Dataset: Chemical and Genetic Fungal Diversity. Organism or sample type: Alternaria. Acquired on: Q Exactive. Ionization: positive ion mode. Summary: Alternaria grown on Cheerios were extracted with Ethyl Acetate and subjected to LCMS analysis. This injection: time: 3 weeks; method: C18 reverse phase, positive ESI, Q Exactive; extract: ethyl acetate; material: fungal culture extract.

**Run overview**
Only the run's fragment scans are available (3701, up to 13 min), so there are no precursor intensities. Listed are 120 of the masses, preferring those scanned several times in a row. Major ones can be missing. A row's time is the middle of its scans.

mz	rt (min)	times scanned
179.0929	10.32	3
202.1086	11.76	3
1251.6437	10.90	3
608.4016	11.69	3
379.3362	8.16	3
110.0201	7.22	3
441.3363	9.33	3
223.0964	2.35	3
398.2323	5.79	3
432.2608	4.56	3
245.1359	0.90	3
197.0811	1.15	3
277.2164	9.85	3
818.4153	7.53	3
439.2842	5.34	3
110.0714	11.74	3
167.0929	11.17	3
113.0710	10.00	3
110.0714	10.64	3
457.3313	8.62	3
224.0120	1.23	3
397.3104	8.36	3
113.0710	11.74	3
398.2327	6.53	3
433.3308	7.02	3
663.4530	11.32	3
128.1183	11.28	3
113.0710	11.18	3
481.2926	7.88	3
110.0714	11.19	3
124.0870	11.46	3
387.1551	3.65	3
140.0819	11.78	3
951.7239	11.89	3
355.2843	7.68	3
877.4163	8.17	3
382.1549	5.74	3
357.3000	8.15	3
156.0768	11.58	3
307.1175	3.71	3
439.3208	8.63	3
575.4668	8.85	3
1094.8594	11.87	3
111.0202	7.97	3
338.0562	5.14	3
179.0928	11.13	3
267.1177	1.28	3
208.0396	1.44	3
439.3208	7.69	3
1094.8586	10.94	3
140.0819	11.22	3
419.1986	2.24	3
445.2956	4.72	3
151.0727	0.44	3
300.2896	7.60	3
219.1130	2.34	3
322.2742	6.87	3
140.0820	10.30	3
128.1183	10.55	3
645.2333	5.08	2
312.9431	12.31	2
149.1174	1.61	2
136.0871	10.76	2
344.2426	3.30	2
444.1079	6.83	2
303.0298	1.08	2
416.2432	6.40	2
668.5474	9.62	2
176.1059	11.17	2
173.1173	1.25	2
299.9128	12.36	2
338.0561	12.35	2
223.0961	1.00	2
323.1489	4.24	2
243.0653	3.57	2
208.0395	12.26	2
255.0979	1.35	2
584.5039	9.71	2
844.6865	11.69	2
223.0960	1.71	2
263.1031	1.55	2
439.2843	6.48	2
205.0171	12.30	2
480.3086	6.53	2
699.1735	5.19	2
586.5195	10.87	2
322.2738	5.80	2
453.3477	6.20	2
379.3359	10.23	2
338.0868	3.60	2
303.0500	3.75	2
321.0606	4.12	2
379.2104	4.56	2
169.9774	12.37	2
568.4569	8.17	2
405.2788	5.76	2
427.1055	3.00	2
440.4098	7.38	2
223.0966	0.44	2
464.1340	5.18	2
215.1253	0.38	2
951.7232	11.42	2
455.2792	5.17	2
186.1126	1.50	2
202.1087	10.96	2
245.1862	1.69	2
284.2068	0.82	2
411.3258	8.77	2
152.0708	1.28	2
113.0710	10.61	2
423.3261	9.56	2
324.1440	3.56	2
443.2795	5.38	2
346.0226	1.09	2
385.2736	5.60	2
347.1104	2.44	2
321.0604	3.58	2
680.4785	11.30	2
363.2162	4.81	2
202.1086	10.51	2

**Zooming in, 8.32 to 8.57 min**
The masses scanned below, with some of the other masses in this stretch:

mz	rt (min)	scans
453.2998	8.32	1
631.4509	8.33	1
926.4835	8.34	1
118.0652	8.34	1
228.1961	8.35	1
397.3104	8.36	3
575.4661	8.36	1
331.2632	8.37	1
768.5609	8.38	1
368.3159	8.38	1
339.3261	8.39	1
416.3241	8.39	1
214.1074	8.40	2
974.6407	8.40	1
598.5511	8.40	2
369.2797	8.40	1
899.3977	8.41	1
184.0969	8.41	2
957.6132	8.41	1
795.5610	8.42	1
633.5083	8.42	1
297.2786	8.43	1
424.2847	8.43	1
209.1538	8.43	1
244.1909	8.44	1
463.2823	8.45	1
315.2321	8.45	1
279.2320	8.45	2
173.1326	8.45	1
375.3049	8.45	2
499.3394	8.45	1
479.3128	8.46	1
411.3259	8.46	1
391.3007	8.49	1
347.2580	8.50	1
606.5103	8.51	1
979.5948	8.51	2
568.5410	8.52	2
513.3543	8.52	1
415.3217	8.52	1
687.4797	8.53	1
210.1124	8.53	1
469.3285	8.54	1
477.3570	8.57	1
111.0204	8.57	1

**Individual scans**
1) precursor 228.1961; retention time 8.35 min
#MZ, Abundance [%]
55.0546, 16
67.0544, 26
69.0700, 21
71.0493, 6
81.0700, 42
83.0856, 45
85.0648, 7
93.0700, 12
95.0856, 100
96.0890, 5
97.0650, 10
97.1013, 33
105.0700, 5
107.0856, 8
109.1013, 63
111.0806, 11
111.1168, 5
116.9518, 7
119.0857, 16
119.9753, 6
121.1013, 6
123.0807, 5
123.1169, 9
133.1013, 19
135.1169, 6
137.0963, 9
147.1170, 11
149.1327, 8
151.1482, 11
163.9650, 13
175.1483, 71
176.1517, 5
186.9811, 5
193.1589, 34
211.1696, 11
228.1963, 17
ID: Ion formula C13H26NO2+; adduct and structure open. (p = 1.00).
Annotated peaks:
  55.0546 C4H7+
  67.0544 C5H7+
  69.0700 C5H9+
  71.0493 C4H7O+
  81.0700 C6H9+
  83.0856 C6H11+
  85.0648 C5H9O+
  93.0700 C7H9+
  95.0856 C7H11+
  97.0650 C6H9O+
  97.1013 C7H13+
  105.0700 C8H9+
  107.0856 C8H11+
  109.1013 C8H13+
  111.0806 C7H11O+
  111.1168 C8H15+
  119.0857 C9H11+
  123.0807 C8H11O+
  123.1169 C9H15+
  133.1013 C10H13+
  135.1169 C10H15+
  147.1170 C11H15+
  149.1327 C11H17+
  151.1482 C11H19+ (loss of C2H7NO2)
  175.1483 C13H19+ (loss of 2 H2O + NH3)
  193.1589 C13H21O+ (loss of H2O + NH3)
  211.1696 C13H23O2+ (loss of NH3)
  228.1963 precursor

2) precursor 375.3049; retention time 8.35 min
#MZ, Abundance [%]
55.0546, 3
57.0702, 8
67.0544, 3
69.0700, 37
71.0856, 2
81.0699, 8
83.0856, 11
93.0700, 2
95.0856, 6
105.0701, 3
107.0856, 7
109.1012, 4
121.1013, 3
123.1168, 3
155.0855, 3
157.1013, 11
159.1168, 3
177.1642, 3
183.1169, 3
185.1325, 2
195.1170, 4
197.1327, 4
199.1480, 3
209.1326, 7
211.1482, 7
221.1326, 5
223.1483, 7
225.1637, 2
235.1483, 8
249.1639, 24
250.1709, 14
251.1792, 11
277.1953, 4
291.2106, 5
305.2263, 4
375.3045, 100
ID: Ion formula C28H39+; adduct and structure open. (p = 1.00).
Annotated peaks:
  55.0546 C4H7+
  57.0702 C4H9+
  67.0544 C5H7+
  69.0700 C5H9+
  71.0856 C5H11+
  81.0699 C6H9+
  83.0856 C6H11+
  93.0700 C7H9+
  95.0856 C7H11+
  105.0701 C8H9+
  107.0856 C8H11+
  109.1012 C8H13+
  123.1168 C9H15+
  155.0855 C12H11+
  157.1013 C12H13+
  159.1168 C12H15+
  177.1642 C13H21+
  183.1169 C14H15+
  185.1325 C14H17+
  195.1170 C15H15+
  197.1327 C15H17+
  199.1480 C15H19+
  209.1326 C16H17+
  211.1482 C16H19+
  221.1326 C17H17+
  223.1483 C17H19+
  225.1637 C17H21+
  235.1483 C18H19+
  249.1639 C19H21+
  250.1709 C19H22+•
  251.1792 C19H23+
  277.1953 C21H25+ (loss of C7H14)
  291.2106 C22H27+ (loss of C6H12)
  305.2263 C23H29+ (loss of C5H10)
  375.3045 precursor

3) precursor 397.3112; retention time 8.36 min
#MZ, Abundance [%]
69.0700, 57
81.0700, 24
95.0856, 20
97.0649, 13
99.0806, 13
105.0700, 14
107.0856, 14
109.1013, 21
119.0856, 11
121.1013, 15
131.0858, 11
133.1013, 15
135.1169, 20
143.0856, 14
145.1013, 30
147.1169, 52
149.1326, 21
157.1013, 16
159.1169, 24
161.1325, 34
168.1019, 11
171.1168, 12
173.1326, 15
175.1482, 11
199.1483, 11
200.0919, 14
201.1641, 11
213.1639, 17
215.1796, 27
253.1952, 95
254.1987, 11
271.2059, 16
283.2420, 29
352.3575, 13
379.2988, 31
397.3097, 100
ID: Ion formula C27H41O2+; adduct and structure open. (p = 1.00).
Annotated peaks:
  69.0700 C5H9+
  81.0700 C6H9+
  95.0856 C7H11+
  97.0649 C6H9O+
  99.0806 C6H11O+
  105.0700 C8H9+
  107.0856 C8H11+
  109.1013 C8H13+
  119.0856 C9H11+
  131.0858 C10H11+
  133.1013 C10H13+
  135.1169 C10H15+
  143.0856 C11H11+
  145.1013 C11H13+
  147.1169 C11H15+
  149.1326 C11H17+
  157.1013 C12H13+
  159.1169 C12H15+
  161.1325 C12H17+
  171.1168 C13H15+
  173.1326 C13H17+
  175.1482 C13H19+
  199.1483 C15H19+
  201.1641 C15H21+
  213.1639 C16H21+
  215.1796 C16H23+
  253.1952 C19H25+
  271.2059 C19H27O+
  283.2420 C21H31+
  379.2988 C27H39O+ (loss of H2O)
  397.3097 precursor

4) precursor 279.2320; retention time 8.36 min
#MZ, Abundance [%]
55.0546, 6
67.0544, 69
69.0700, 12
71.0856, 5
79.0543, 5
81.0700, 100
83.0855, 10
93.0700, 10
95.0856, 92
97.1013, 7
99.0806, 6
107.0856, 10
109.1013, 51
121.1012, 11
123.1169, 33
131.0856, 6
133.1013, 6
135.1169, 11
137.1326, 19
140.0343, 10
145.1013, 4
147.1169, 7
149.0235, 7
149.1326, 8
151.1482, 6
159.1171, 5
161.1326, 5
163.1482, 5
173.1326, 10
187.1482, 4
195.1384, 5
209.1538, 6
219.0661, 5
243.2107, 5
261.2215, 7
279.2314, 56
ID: Ion formula C18H31O2+; adduct and structure open. Possibly formed in the source. (p = 1.00).
Annotated peaks:
  55.0546 C4H7+
  67.0544 C5H7+
  69.0700 C5H9+
  71.0856 C5H11+
  79.0543 C6H7+
  81.0700 C6H9+
  83.0855 C6H11+
  93.0700 C7H9+
  95.0856 C7H11+
  97.1013 C7H13+
  99.0806 C6H11O+
  107.0856 C8H11+
  109.1013 C8H13+
  123.1169 C9H15+
  131.0856 C10H11+
  133.1013 C10H13+
  135.1169 C10H15+
  137.1326 C10H17+
  145.1013 C11H13+
  147.1169 C11H15+
  149.1326 C11H17+
  151.1482 C11H19+
  161.1326 C12H17+
  163.1482 C12H19+
  195.1384 C12H19O2+ (loss of C6H12)
  209.1538 C13H21O2+ (loss of C5H10)
  243.2107 C18H27+ (loss of 2 H2O)
  261.2215 C18H29O+ (loss of H2O)
  279.2314 precursor

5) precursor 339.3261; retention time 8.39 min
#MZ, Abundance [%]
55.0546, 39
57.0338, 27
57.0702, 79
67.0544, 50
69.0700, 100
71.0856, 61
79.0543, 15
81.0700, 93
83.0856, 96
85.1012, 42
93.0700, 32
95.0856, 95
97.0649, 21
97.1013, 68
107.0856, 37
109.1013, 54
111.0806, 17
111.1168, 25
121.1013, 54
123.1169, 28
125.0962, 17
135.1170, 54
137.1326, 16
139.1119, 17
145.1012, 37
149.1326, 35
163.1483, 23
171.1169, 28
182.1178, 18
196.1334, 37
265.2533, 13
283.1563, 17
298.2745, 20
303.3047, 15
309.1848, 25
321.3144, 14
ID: Ion C22H43O2+, likely [M+H-H2O]+ of C22H44O3; structure open. (p = 0.81). Class: Fatty Acyls.
Annotated peaks:
  55.0546 C4H7+
  57.0338 C3H5O+
  57.0702 C4H9+
  67.0544 C5H7+
  69.0700 C5H9+
  71.0856 C5H11+
  79.0543 C6H7+
  81.0700 C6H9+
  83.0856 C6H11+
  85.1012 C6H13+
  93.0700 C7H9+
  95.0856 C7H11+
  97.0649 C6H9O+
  97.1013 C7H13+
  107.0856 C8H11+
  109.1013 C8H13+
  111.0806 C7H11O+
  111.1168 C8H15+
  123.1169 C9H15+
  125.0962 C8H13O+
  135.1170 C10H15+
  137.1326 C10H17+
  139.1119 C9H15O+
  149.1326 C11H17+
  163.1483 C12H19+
  265.2533 C18H33O+ (loss of C4H10O)
  303.3047 C22H39+ (loss of 2 H2O)
  321.3144 C22H41O+ (loss of H2O)

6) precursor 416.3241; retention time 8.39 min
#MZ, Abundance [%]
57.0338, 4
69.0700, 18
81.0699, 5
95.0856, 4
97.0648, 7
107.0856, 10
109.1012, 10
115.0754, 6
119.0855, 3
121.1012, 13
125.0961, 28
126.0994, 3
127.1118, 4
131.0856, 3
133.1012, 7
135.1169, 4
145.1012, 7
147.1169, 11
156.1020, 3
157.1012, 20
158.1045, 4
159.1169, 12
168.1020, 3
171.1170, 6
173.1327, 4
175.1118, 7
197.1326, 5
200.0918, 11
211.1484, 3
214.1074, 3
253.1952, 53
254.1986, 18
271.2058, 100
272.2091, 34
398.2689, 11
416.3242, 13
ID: [M+H]+ of C27H42O3; a weak lead is diosgenin, CC1CCC2(OC1)OC1CC3C4CC=C5CC(O)CCC5(C)C4CCC3(C)C1C2C or something close to it. What was isolated is the M+1 isotope of that ion. (p = 0.69)

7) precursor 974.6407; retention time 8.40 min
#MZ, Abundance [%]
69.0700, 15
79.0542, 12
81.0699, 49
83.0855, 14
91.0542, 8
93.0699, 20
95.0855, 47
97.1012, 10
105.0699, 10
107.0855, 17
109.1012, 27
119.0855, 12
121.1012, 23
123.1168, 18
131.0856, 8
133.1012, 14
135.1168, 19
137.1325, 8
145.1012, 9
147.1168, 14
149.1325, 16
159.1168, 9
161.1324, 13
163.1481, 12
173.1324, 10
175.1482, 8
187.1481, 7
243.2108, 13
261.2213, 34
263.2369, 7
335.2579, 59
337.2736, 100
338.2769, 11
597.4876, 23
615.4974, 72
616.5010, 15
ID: Fragments with one fitting formula: 173.1324 C13H17+, 163.1481 C12H19+, 161.1324 C12H17+, 159.1168 C12H15+, 149.1325 C11H17+, 147.1168 C11H15+, 145.1012 C11H13+, 137.1325 C10H17+, 135.1168 C10H15+, 133.1012 C10H13+, 131.0856 C10H11+, 123.1168 C9H15+, 119.0855 C9H11+, 109.1012 C8H13+, 107.0855 C8H11+, 105.0699 C8H9+, 97.1012 C7H13+, 95.0855 C7H11+, 93.0699 C7H9+, 91.0542 C7H7+, 83.0855 C6H11+, 81.0699 C6H9+, 79.0542 C6H7+, 69.0700 C5H9+.

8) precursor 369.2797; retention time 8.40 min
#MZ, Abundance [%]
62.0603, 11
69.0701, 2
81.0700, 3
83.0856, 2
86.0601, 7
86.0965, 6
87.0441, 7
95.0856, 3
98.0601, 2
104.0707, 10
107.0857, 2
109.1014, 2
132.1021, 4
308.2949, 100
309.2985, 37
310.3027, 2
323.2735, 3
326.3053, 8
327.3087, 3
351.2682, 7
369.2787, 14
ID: Best ion formula, uncertain: C25H37O2+. A better scan would help confirm this. Some main peaks are unassigned, so the spectrum may be mixed.

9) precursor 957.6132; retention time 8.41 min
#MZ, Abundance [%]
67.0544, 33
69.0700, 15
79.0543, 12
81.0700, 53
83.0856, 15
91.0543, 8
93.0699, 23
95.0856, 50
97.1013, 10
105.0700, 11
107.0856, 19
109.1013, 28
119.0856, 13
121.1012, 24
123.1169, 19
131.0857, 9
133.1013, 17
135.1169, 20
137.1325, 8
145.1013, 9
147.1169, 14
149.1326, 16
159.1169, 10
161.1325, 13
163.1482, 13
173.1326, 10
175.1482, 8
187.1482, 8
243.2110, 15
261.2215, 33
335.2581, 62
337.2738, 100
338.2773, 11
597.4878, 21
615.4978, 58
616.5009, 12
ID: Fragments with one fitting formula: 173.1326 C13H17+, 163.1482 C12H19+, 161.1325 C12H17+, 159.1169 C12H15+, 149.1326 C11H17+, 147.1169 C11H15+, 145.1013 C11H13+, 137.1325 C10H17+, 135.1169 C10H15+, 133.1013 C10H13+, 131.0857 C10H11+, 123.1169 C9H15+, 119.0856 C9H11+, 109.1013 C8H13+, 107.0856 C8H11+, 105.0700 C8H9+, 97.1013 C7H13+, 95.0856 C7H11+, 93.0699 C7H9+, 91.0543 C7H7+, 83.0856 C6H11+, 81.0700 C6H9+, 79.0543 C6H7+, 69.0700 C5H9+, 67.0544 C5H7+.

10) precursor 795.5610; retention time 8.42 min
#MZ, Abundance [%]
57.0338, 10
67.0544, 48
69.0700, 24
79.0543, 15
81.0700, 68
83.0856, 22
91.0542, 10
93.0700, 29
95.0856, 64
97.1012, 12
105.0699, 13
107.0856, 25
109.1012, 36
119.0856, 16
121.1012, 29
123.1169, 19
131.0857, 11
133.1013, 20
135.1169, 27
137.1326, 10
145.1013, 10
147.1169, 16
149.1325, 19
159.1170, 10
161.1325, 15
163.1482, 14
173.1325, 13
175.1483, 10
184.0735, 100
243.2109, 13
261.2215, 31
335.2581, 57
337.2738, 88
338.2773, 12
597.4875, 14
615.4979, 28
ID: Losses from the precursor: C6H12O6 to 615.4979. Fragments with one fitting formula: 173.1325 C13H17+, 163.1482 C12H19+, 161.1325 C12H17+, 159.1170 C12H15+, 149.1325 C11H17+, 147.1169 C11H15+, 145.1013 C11H13+, 137.1326 C10H17+, 135.1169 C10H15+, 133.1013 C10H13+, 131.0857 C10H11+, 123.1169 C9H15+, 119.0856 C9H11+, 109.1012 C8H13+, 107.0856 C8H11+, 105.0699 C8H9+, 97.1012 C7H13+, 95.0856 C7H11+, 93.0700 C7H9+, 91.0542 C7H7+, 83.0856 C6H11+, 81.0700 C6H9+, 79.0543 C6H7+, 69.0700 C5H9+, 67.0544 C5H7+, 57.0338 C3H5O+.

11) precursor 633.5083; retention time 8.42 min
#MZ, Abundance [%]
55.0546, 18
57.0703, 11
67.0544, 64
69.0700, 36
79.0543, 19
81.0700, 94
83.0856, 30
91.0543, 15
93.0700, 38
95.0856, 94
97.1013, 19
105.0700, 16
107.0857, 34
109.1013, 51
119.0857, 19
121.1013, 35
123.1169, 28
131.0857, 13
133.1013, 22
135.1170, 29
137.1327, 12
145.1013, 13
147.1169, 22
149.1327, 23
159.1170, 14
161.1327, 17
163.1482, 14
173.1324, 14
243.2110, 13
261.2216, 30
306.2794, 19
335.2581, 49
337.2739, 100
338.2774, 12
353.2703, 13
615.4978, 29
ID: Best ion formula, uncertain: C39H69O6+.
Annotated peaks:
  55.0546 C4H7+
  57.0703 C4H9+
  67.0544 C5H7+
  69.0700 C5H9+
  79.0543 C6H7+
  81.0700 C6H9+
  83.0856 C6H11+
  91.0543 C7H7+
  93.0700 C7H9+
  95.0856 C7H11+
  97.1013 C7H13+
  105.0700 C8H9+
  107.0857 C8H11+
  109.1013 C8H13+
  119.0857 C9H11+
  123.1169 C9H15+
  131.0857 C10H11+
  133.1013 C10H13+
  135.1170 C10H15+
  137.1327 C10H17+
  145.1013 C11H13+
  147.1169 C11H15+
  149.1327 C11H17+
  159.1170 C12H15+
  161.1327 C12H17+
  163.1482 C12H19+
  173.1324 C13H17+
  243.2110 C18H27+
  261.2216 C18H29O+
  335.2581 C21H35O3+
  337.2739 C21H37O3+
  615.4978 C39H67O5+ (loss of H2O)

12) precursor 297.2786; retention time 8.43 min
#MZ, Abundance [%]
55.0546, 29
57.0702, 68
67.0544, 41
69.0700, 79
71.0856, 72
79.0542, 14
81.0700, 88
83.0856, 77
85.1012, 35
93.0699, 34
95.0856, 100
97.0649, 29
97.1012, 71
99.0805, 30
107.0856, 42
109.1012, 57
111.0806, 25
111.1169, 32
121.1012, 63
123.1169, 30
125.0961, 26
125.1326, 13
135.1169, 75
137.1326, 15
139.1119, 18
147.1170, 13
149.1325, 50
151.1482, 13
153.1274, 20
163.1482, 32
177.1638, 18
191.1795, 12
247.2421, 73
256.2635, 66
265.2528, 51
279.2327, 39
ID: Tentatively the lipid FA 18:1 methyl ester (C19H36O2, [M+H]+). (p = 0.64).
Annotated peaks:
  55.0546 C4H7+
  57.0702 C4H9+
  67.0544 C5H7+
  69.0700 C5H9+
  71.0856 C5H11+
  79.0542 C6H7+
  81.0700 C6H9+
  83.0856 C6H11+
  85.1012 C6H13+
  93.0699 C7H9+
  95.0856 C7H11+
  97.0649 C6H9O+
  97.1012 C7H13+
  99.0805 C6H11O+
  107.0856 C8H11+
  109.1012 C8H13+
  111.0806 C7H11O+
  111.1169 C8H15+
  123.1169 C9H15+
  125.0961 C8H13O+
  125.1326 C9H17+
  135.1169 C10H15+
  137.1326 C10H17+
  139.1119 C9H15O+
  147.1170 C11H15+
  149.1325 C11H17+
  151.1482 C11H19+
  153.1274 C10H17O+
  163.1482 C12H19+
  247.2421 C18H31+
  265.2528 C18H33O+ (loss of CH4O)

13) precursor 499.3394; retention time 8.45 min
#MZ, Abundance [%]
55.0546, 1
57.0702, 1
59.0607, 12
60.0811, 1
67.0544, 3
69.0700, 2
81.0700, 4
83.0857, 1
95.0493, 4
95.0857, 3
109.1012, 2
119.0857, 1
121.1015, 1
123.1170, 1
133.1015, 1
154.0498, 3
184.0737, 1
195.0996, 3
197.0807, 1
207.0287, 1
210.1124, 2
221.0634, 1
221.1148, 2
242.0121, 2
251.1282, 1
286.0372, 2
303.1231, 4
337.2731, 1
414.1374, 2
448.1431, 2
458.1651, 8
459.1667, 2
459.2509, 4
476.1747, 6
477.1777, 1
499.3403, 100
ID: Best ion formula, uncertain: C29H48NaO5+. A better scan would help confirm this.

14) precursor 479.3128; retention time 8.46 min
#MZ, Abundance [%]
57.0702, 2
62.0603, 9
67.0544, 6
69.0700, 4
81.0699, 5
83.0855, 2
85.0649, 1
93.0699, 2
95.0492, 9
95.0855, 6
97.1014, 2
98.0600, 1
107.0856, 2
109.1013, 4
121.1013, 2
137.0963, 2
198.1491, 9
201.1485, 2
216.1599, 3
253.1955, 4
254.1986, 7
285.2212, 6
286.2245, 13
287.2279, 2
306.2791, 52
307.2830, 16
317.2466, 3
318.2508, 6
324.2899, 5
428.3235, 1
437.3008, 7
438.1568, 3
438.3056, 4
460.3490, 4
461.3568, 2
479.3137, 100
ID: Ion formula C29H44NaO4+; adduct and structure open. This ion alone may not settle the call.

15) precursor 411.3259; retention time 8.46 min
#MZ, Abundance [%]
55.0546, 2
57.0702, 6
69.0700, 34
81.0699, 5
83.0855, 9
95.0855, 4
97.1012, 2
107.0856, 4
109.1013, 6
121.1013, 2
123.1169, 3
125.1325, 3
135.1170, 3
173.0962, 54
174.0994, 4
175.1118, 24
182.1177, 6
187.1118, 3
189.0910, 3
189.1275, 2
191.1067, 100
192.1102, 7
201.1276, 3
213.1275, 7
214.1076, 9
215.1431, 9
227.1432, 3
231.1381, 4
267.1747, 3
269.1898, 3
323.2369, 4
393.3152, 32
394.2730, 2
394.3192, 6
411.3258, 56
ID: Ion formula C28H43O2+; adduct and structure open. (p = 0.98).
Annotated peaks:
  57.0702 C4H9+
  69.0700 C5H9+
  81.0699 C6H9+
  83.0855 C6H11+
  95.0855 C7H11+
  109.1013 C8H13+
  173.0962 C12H13O+
  175.1118 C12H15O+
  191.1067 C12H15O2+
  213.1275 C15H17O+
  215.1431 C15H19O+
  393.3152 C28H41O+ (loss of H2O)
  411.3258 precursor

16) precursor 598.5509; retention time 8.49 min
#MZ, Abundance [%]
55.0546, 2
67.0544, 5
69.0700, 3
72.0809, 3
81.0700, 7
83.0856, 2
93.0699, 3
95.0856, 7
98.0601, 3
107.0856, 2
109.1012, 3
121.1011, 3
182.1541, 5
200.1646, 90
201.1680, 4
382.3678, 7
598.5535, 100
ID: Best ion formula, uncertain: C35H72N3O4+. (p = 0.50).
Annotated peaks:
  67.0544 C5H7+
  81.0700 C6H9+
  95.0856 C7H11+
  182.1541 C11H20NO+
  200.1646 C11H22NO2+
  382.3678 C24H48NO2+
  598.5535 precursor

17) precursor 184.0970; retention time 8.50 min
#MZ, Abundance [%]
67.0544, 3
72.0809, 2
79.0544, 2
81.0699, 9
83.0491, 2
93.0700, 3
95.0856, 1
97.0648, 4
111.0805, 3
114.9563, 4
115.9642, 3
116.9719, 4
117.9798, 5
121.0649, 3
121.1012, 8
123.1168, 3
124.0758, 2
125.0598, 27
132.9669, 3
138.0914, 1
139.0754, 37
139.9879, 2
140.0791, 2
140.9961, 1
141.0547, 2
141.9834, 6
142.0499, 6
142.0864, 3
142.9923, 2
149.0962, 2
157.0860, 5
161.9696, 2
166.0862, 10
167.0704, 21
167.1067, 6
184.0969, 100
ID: Ion formula C9H14NO3+; adduct and structure open. (p = 0.99).
Annotated peaks:
  67.0544 C5H7+
  72.0809 C4H10N+
  79.0544 C6H7+
  81.0699 C6H9+
  83.0491 C5H7O+
  93.0700 C7H9+ (loss of C2H5NO3)
  97.0648 C6H9O+ (loss of C3H5NO2)
  111.0805 C7H11O+ (loss of C2H3NO2)
  121.0649 C8H9O+ (loss of CH5NO2)
  124.0758 C7H10NO+ (loss of C2H4O2)
  125.0598 C7H9O2+ (loss of C2H5NO)
  139.0754 C8H11O2+ (loss of CH3NO)
  141.0547 C7H9O3+ (loss of C2H5N)
  142.0499 C6H8NO3+ (loss of C3H6)
  142.0864 C7H12NO2+ (loss of C2H2O)
  157.0860 C8H13O3+ (loss of HCN)
  166.0862 C9H12NO2+ (loss of H2O)
  167.0704 C9H11O3+ (loss of NH3)
  184.0969 precursor

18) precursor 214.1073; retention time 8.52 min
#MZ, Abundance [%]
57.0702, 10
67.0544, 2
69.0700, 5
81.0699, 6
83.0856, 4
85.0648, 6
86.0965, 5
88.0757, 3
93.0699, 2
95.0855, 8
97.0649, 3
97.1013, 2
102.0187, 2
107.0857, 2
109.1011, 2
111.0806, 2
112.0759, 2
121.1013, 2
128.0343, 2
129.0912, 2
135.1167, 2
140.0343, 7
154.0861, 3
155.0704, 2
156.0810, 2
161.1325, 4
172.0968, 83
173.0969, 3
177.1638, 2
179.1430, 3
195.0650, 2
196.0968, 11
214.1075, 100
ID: Ion formula C10H16NO4+; adduct and structure open. (p = 1.00).
Annotated peaks:
  57.0702 C4H9+
  69.0700 C5H9+
  81.0699 C6H9+
  83.0856 C6H11+
  85.0648 C5H9O+
  86.0965 C5H12N+
  95.0855 C7H11+
  140.0343 C6H6NO3+ (loss of C4H10O)
  172.0968 C8H14NO3+ (loss of C2H2O)
  196.0968 C10H14NO3+ (loss of H2O)
  214.1075 precursor

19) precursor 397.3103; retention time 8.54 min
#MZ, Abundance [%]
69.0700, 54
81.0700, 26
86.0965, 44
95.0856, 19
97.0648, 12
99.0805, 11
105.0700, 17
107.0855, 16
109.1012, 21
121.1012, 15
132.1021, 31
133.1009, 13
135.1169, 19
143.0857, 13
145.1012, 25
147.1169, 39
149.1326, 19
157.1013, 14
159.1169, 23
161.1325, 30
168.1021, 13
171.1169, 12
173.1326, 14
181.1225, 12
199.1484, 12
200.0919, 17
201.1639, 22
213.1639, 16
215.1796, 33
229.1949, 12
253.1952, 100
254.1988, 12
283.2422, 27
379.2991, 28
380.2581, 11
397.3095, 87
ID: Losses from the precursor: H2O to 379.2991. Fragments with one fitting formula: 173.1326 C13H17+, 171.1169 C13H15+, 168.1021 C9H14NO2+, 161.1325 C12H17+, 159.1169 C12H15+, 157.1013 C12H13+, 149.1326 C11H17+, 147.1169 C11H15+, 145.1012 C11H13+, 143.0857 C11H11+, 135.1169 C10H15+, 133.1009 C10H13+, 132.1021 C6H14NO2+, 109.1012 C8H13+, 107.0855 C8H11+, 105.0700 C8H9+, 99.0805 C6H11O+, 97.0648 C6H9O+, 95.0856 C7H11+, 86.0965 C5H12N+, 81.0700 C6H9+, 69.0700 C5H9+.

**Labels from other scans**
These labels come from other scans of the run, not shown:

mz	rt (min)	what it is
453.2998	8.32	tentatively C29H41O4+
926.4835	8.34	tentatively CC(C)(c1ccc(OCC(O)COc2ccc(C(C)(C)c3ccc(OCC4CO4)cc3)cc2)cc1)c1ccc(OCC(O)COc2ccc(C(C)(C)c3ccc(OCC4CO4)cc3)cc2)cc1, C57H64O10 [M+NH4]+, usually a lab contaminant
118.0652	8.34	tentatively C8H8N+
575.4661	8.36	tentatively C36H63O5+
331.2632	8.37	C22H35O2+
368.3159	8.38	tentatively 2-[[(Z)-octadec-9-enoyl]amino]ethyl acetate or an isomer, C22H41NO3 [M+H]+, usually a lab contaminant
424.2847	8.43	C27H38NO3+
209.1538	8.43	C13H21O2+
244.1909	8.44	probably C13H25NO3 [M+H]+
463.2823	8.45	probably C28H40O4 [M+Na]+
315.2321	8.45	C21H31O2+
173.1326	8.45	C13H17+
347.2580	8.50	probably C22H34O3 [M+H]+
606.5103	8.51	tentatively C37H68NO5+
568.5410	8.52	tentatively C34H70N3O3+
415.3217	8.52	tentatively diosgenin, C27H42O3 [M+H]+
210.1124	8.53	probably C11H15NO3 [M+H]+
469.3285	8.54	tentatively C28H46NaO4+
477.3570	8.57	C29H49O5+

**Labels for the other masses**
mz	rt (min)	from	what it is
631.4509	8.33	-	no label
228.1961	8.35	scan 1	C13H26NO2+
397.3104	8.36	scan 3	C27H41O2+
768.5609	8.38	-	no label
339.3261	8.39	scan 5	probably C22H44O3 [M+H-H2O]+
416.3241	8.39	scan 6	perhaps an isotope peak of C27H43O3+
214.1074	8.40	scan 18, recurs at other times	C10H16NO4+ (perhaps background, or a peak's tail)
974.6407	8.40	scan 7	no label
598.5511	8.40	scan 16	tentatively C35H72N3O4+
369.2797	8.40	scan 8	tentatively C25H37O2+ (the spectrum may be mixed)
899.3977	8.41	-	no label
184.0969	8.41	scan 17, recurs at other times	C9H14NO3+ (perhaps background, or a peak's tail)
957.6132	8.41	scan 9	no label
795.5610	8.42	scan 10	no label
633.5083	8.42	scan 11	tentatively C39H69O6+
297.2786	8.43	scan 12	tentatively FA 18:1 methyl ester, C19H36O2 [M+H]+
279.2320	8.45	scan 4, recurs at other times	C18H31O2+ (perhaps background, or a peak's tail)
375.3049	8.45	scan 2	C28H39+
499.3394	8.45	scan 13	tentatively C29H48NaO5+
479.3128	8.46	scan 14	probably C29H44NaO4+
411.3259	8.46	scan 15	C28H43O2+
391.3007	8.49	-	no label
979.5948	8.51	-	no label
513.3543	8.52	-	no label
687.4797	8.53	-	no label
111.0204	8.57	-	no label